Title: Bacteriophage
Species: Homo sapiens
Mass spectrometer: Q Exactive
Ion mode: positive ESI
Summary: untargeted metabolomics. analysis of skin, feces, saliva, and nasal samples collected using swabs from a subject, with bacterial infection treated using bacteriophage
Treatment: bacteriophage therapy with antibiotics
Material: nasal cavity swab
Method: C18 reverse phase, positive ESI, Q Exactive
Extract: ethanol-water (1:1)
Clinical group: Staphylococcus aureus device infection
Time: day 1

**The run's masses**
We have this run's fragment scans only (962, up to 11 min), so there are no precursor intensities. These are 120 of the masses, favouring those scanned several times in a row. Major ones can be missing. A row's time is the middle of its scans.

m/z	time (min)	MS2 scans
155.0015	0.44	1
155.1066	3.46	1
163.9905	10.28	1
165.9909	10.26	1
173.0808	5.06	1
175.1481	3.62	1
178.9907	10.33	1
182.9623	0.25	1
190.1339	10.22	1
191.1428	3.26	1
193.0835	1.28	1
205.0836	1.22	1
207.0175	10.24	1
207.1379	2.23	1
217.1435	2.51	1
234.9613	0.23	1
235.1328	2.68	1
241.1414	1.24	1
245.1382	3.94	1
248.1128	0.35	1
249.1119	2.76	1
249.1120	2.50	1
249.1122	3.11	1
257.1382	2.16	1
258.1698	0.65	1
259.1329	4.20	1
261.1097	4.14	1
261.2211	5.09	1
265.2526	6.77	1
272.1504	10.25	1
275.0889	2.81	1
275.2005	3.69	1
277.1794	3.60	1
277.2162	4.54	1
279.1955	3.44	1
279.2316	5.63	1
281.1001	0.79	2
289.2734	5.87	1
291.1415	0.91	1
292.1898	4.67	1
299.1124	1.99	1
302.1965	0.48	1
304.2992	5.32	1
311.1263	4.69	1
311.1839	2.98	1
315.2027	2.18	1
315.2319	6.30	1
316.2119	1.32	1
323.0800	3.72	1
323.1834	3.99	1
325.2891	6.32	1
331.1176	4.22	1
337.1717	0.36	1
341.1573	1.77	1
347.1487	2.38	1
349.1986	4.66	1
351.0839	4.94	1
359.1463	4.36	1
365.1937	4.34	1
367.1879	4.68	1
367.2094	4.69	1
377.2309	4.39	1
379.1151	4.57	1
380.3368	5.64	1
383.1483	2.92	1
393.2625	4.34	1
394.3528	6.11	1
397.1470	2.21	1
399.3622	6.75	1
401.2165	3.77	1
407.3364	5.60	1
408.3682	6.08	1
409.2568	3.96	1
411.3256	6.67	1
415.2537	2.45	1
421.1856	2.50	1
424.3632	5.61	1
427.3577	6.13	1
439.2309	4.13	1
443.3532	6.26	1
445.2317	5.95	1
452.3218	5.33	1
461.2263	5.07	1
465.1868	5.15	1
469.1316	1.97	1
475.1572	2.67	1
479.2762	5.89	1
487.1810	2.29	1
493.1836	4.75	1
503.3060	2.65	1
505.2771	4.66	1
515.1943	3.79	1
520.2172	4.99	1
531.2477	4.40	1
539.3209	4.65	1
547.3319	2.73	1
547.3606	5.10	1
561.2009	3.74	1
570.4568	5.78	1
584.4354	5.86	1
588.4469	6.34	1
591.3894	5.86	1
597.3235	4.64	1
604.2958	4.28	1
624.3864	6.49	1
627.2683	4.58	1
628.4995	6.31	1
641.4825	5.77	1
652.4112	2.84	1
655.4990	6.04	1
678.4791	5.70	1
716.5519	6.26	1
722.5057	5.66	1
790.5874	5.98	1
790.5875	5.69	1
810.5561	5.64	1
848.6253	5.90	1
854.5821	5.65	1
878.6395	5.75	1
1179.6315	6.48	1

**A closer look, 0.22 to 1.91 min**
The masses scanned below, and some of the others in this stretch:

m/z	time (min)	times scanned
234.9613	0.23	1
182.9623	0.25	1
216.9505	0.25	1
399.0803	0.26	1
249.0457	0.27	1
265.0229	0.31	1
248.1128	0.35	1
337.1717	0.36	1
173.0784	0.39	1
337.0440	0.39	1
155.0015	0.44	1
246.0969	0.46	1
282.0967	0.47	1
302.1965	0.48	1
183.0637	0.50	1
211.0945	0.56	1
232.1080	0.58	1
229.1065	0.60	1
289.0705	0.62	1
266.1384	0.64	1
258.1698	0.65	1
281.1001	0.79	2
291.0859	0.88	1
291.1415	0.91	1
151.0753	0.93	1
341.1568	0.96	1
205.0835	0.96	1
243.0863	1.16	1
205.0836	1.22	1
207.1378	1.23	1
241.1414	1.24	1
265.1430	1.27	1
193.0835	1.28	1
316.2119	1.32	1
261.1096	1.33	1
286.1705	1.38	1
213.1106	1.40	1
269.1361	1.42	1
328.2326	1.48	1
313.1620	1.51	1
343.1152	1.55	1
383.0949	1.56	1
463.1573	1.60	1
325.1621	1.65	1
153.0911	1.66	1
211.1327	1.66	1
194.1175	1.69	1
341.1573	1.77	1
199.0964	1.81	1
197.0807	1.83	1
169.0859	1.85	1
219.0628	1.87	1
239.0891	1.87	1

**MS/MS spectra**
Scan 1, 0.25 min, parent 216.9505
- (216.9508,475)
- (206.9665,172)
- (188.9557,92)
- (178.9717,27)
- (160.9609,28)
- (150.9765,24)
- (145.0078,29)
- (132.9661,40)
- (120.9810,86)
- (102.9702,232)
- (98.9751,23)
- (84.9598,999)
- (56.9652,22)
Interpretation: Reads as inorganic or metal-containing ion.

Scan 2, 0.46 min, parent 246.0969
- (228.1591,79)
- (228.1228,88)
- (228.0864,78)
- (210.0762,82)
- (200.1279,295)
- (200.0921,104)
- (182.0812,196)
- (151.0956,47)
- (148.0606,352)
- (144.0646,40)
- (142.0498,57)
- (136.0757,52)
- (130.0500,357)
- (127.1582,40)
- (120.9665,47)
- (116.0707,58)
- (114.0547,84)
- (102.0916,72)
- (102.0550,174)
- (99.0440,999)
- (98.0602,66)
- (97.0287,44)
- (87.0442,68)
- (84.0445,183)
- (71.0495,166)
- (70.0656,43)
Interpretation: [M+H]+ of C10H15NO6, probably 2-(4-oxopentanoylamino)pentanedioic acid, CC(=O)CCC(=O)NC(CCC(=O)O)C(=O)O. Likely class: Carboxylic acids and derivatives.
Ranked candidates for C10H15NO6 [M+H]+: 2-(4-oxopentanoylamino)pentanedioic acid, CC(=O)CCC(=O)NC(CCC(=O)O)C(=O)O: 0.72 | none of these: 0.28
Assigned peaks: 228.0864 C10H14NO5+ (H2O lost) | 210.0762 C10H12NO4+ (2 H2O lost) | 200.0921 C9H14NO4+ (CH2O2 lost) | 182.0812 C9H12NO3+ (CH2O2 + H2O lost) | 148.0606 C5H10NO4+ (*NC(CCC(=O)O)C(=O)O) | 142.0498 C6H8NO3+ | 136.0757 C8H10NO+ | 130.0500 C5H8NO3+ | 116.0707 C5H10NO2+ (*NC(=O)CCC(C)=O) | 114.0547 C5H8NO2+ (*NC(=O)CCC(C)=O) | 102.0916 C5H12NO+ | 102.0550 C4H8NO2+ | 99.0440 C5H7O2+ (*C(=O)CCC(C)=O) | 98.0602 C5H8NO+ | 97.0287 C5H5O2+ | 87.0442 C4H7O2+ | 84.0445 C4H6NO+ | 71.0495 C4H7O+ (*CCC(C)=O) | 70.0656 C4H8N+

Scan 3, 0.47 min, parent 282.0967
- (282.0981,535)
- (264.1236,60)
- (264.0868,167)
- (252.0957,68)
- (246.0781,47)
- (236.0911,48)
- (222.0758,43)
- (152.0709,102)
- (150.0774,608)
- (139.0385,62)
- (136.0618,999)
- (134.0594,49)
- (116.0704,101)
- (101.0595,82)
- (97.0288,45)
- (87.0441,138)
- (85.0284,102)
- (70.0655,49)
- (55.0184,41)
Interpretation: Precursor loses H2O to 264.0868. Low-mass fragments fit 152.0709 C8H10NO2+, 150.0774 C6H8N5+, 139.0385 C7H7O3+, 136.0618 C5H6N5+, 116.0704 C5H10NO2+, 101.0595 C5H9O2+, 87.0441 C4H7O2+, 85.0284 C4H5O2+. Commonly read as 136.0618 (protonated adenine), though other structures fit. Formula: undetermined. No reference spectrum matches.

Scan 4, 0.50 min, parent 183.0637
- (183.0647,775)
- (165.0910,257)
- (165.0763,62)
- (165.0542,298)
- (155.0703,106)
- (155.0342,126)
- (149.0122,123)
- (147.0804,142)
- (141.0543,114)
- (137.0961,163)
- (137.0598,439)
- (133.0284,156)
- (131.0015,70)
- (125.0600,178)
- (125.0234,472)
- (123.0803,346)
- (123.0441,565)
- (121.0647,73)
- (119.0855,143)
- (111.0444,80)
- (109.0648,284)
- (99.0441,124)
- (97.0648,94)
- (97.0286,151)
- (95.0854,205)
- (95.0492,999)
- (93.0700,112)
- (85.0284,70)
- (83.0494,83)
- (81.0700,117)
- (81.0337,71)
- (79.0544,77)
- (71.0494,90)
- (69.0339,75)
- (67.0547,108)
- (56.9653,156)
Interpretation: C9H11O4+; most likely C9H10O4 as [M+H]+. No structure assigned.
Assigned peaks: 183.0647 precursor | 165.0542 C9H9O3+ (H2O lost) | 155.0703 C8H11O3+ (CO lost) | 155.0342 C7H7O4+ (C2H4 lost) | 141.0543 C7H9O3+ (C2H2O lost) | 137.0598 C8H9O2+ (CH2O2 lost) | 133.0284 C8H5O2+ | 125.0600 C7H9O2+ (C2H2O2 lost) | 125.0234 C6H5O3+ (C3H6O lost) | 123.0441 C7H7O2+ (C2H4O2 lost) | 121.0647 C8H9O+ (CH2O3 lost) | 111.0444 C6H7O2+ (C3H4O2 lost) | 109.0648 C7H9O+ (C2H2O3 lost) | 99.0441 C5H7O2+ (C4H4O2 lost) | 97.0648 C6H9O+ (C3H2O3 lost) | 97.0286 C5H5O2+ (C4H6O2 lost) | 95.0854 C7H11+ (C2O4 lost) | 95.0492 C6H7O+ (C3H4O3 lost) | 93.0700 C7H9+ (C2H2O4 lost) | 85.0284 C4H5O2+ (C5H6O2 lost) | 83.0494 C5H7O+ | 81.0700 C6H9+ | 81.0337 C5H5O+ | 79.0544 C6H7+ | 71.0494 C4H7O+ | 69.0339 C4H5O+ | 67.0547 C5H7+

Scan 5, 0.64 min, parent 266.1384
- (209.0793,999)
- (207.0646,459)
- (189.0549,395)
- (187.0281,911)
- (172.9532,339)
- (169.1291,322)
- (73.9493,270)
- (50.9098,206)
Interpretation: Best ion formula, uncertain: C14H20NO4+. Some main peaks are unassigned, so the spectrum may be mixed.

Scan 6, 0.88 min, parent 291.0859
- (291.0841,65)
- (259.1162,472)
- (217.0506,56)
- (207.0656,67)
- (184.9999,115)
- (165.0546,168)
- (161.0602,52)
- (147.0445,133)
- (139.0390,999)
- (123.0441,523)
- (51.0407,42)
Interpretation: [M+H]+ of C15H14O6, probably epicatechin, Oc1cc(O)c2c(c1)OC(c1ccc(O)c(O)c1)C(O)C2. Likely class: Flavonoids.
Ranked candidates for C15H14O6 [M+H]+: epicatechin, Oc1cc(O)c2c(c1)OC(c1ccc(O)c(O)c1)C(O)C2: 0.81 | none of these: 0.19
Assigned peaks: 291.0841 precursor | 207.0656 C11H11O4+ (C4H4O2 lost) | 165.0546 C9H9O3+ | 161.0602 C10H9O2+ | 147.0445 C9H7O2+ | 139.0390 C7H7O3+ | 123.0441 C7H7O2+

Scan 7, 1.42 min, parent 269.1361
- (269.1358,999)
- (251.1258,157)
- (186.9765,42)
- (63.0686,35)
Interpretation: Best ion formula, uncertain: C12H22NaO5+.
Assigned peaks: 269.1358 precursor | 251.1258 C12H20NaO4+ (H2O lost)

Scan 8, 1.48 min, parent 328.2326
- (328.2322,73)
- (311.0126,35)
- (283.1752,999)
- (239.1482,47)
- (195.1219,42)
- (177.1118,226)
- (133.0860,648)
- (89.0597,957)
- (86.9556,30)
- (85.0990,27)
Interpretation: [M+NH4]+ of C14H30O7; best candidate, uncertain: CCOCCOCCOCCOCCOCCOCCO. Likely class: Organooxygen compounds.
Ranked candidates for C14H30O7 [M+NH4]+: CCOCCOCCOCCOCCOCCOCCO: 0.63 | none of these: 0.37
Assigned peaks: 328.2322 precursor | 283.1752 C12H27O7+ (C2H7N lost) | 239.1482 C10H23O6+ (C4H11NO lost) | 195.1219 C8H19O5+ | 177.1118 C8H17O4+ | 133.0860 C6H13O3+ | 89.0597 C4H9O2+

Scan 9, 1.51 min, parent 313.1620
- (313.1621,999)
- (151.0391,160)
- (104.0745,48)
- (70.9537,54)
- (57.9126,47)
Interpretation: Best ion formula, uncertain: C14H26NaO6+. This scan alone may not settle the call.
Assigned peaks: 313.1621 precursor | 151.0391 C8H7O3+

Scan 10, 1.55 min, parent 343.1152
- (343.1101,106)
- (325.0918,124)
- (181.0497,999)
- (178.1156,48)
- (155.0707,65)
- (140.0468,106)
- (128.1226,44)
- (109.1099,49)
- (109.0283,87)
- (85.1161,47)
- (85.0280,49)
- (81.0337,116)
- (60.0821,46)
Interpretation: Ranked ion formulas (unconfirmed): C12H24O9P+, score 0.51; C17H20NaO6+, score 0.36; C14H24KO7+, score 0.09. The first would be C12H23O9P as [M+H]+. Assuming C12H24O9P+: fragment formulas: 181.0497 C9H9O4+, 155.0707 C8H11O3+, 109.0283 C6H5O2+, 85.0280 C4H5O2+, 81.0337 C5H5O+. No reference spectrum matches.

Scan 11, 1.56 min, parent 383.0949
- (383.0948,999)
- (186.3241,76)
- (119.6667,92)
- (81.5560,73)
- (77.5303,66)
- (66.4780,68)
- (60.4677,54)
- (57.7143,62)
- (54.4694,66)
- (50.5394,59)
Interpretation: Best ion formula, uncertain: C15H20NaO10+. This scan alone may not settle the call.

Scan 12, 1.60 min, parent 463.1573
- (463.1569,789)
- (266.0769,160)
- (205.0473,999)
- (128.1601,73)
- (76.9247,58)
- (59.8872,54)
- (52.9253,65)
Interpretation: Best ion formula, uncertain: C21H28NaO10+.
Assigned peaks: 463.1569 precursor | 266.0769 C11H15NaO6+• | 205.0473 C9H10NaO4+

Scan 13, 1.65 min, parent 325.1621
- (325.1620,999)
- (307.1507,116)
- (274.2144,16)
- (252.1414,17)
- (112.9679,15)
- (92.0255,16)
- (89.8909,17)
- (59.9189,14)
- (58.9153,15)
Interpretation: Best ion formula, uncertain: C15H26NaO6+.
Assigned peaks: 325.1620 precursor | 307.1507 C15H24NaO5+ (H2O lost) | 92.0255 C6H4O+•

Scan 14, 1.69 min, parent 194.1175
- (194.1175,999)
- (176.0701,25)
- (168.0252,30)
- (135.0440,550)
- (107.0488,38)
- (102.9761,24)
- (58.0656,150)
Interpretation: C11H16NO2+; most likely C11H16NO2 as [M]+. No structure assigned.
Ranked candidates for C11H16NO2 [M]+: (4-carboxyphenyl)methyl-trimethylazanium, C[N+](C)(C)Cc1ccc(C(=O)O)cc1: 0.51 | (3-carboxyphenyl)methyl-trimethylazanium, C[N+](C)(C)Cc1cccc(C(=O)O)c1: 0.06 | none of these: 0.43
Assigned peaks: 194.1175 precursor | 135.0440 C8H7O2+ (C3H9N lost) | 107.0488 C7H7O+ (C4H9NO lost) | 58.0656 C3H8N+

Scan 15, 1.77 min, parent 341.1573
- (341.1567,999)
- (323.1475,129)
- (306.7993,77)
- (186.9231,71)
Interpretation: Best ion formula, uncertain: C15H26NaO7+. Another ion of the same compound would help confirm this.

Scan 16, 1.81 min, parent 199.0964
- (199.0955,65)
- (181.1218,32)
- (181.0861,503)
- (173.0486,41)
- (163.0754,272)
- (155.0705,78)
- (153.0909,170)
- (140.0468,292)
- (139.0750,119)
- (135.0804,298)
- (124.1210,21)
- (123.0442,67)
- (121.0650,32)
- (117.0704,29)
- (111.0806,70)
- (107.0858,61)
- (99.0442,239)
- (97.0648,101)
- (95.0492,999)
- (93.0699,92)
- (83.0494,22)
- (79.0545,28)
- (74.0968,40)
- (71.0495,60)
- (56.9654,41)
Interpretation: C10H15O4+; most likely C10H14O4 as [M+H]+. No structure assigned.
Assigned peaks: 199.0955 precursor | 181.0861 C10H13O3+ (H2O lost) | 163.0754 C10H11O2+ (2 H2O lost) | 155.0705 C8H11O3+ (C2H4O lost) | 153.0909 C9H13O2+ (CH2O2 lost) | 140.0468 C7H8O3+• | 139.0750 C8H11O2+ (C2H4O2 lost) | 135.0804 C9H11O+ (CH2O2 + H2O lost) | 123.0442 C7H7O2+ (C3H8O2 lost) | 111.0806 C7H11O+ (C3H4O3 lost) | 107.0858 C8H11+ (C2H4O4 lost) | 99.0442 C5H7O2+ | 97.0648 C6H9O+ | 95.0492 C6H7O+ | 93.0699 C7H9+ | 71.0495 C4H7O+

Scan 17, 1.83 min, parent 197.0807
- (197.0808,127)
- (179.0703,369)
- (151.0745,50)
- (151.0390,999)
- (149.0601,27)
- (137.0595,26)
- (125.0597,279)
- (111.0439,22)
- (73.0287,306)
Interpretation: [M+H]+ of C10H12O4; best candidate, uncertain: beta-Hydroxypropiovanillone, COc1cc(C(=O)CCO)ccc1O. Likely class: Organooxygen compounds.
Ranked candidates for C10H12O4 [M+H]+: beta-Hydroxypropiovanillone, COc1cc(C(=O)CCO)ccc1O: 0.58 | 3-hydroxy-1-(3-hydroxy-4-methoxyphenyl)propan-1-one, COc1ccc(C(=O)CCO)cc1O: 0.03 | none of these: 0.39
Assigned peaks: 197.0808 precursor | 179.0703 C10H11O3+ (H2O lost) | 151.0745 C9H11O2+ (CH2O2 lost) | 151.0390 C8H7O3+ (C2H6O lost) | 125.0597 C7H9O2+ (C3H4O2 lost) | 73.0287 C3H5O2+

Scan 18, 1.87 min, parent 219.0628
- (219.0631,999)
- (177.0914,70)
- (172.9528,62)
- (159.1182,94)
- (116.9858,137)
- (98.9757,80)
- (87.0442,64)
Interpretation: Appears at about the same time as scan 17, and together they fit one molecule, C10H12O4, as [M+H]+ there and [M+Na]+ here. That would make the ion C10H12NaO4+.

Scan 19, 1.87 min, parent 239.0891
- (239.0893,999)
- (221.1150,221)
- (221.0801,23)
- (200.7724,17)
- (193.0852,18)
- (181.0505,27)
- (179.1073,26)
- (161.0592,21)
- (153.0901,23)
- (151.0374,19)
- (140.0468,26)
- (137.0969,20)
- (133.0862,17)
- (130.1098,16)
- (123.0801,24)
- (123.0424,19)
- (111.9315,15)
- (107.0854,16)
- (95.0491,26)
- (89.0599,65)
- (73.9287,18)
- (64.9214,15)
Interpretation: The ion is C10H16NaO5+. This scan alone may not settle the call.

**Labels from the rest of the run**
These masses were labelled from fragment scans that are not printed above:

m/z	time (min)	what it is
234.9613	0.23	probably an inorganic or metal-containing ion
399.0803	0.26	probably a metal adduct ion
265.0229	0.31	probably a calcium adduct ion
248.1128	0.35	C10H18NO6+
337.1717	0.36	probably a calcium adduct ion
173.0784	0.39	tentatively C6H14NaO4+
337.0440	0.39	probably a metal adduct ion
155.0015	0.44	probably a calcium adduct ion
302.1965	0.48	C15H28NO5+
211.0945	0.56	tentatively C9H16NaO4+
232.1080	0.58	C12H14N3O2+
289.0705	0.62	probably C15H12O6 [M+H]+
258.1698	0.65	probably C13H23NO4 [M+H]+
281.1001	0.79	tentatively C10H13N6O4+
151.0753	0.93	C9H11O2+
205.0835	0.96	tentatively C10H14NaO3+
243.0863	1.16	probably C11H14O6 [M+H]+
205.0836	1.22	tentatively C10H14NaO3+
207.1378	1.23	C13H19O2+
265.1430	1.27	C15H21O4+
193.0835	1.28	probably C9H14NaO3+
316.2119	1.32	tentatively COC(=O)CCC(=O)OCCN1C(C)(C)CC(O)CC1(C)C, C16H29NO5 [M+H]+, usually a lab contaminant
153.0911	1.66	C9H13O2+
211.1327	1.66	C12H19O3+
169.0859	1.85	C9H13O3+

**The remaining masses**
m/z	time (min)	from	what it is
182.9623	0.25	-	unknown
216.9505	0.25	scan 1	probably an inorganic or metal-containing ion
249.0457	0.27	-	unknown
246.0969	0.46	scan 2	likely 2-(4-oxopentanoylamino)pentanedioic acid, C10H15NO6 [M+H]+
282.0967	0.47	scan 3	unknown
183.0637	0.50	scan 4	probably C9H10O4 [M+H]+
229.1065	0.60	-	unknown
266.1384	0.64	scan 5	tentatively C14H20NO4+ (the spectrum may be mixed)
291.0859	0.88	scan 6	likely epicatechin, C15H14O6 [M+H]+
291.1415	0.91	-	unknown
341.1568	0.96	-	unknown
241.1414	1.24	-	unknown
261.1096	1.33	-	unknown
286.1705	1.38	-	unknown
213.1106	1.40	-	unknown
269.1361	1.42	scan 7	tentatively C12H22NaO5+
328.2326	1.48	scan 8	tentatively CCOCCOCCOCCOCCOCCOCCO, C14H30O7 [M+NH4]+, usually a lab contaminant
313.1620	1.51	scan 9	tentatively C14H26NaO6+
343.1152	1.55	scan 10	unknown
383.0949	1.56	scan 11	tentatively C15H20NaO10+
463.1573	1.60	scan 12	tentatively C21H28NaO10+
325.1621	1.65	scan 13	tentatively C15H26NaO6+
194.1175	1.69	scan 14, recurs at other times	probably C11H16NO2 [M]+ (perhaps background, or a peak's tail)
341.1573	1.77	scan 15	tentatively C15H26NaO7+
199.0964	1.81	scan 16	probably C10H14O4 [M+H]+
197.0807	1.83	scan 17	tentatively beta-Hydroxypropiovanillone, C10H12O4 [M+H]+
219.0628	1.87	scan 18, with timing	probably [M+Na]+ of the molecule that gives 197.0807 (tentatively beta-Hydroxypropiovanillone)
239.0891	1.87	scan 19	probably C10H16NaO5+

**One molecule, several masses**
- At 1.83 min, 2 masses probably come from one molecule, tentatively beta-Hydroxypropiovanillone (C10H12O4): 197.0807 [M+H]+ and 219.0628 [M+Na]+.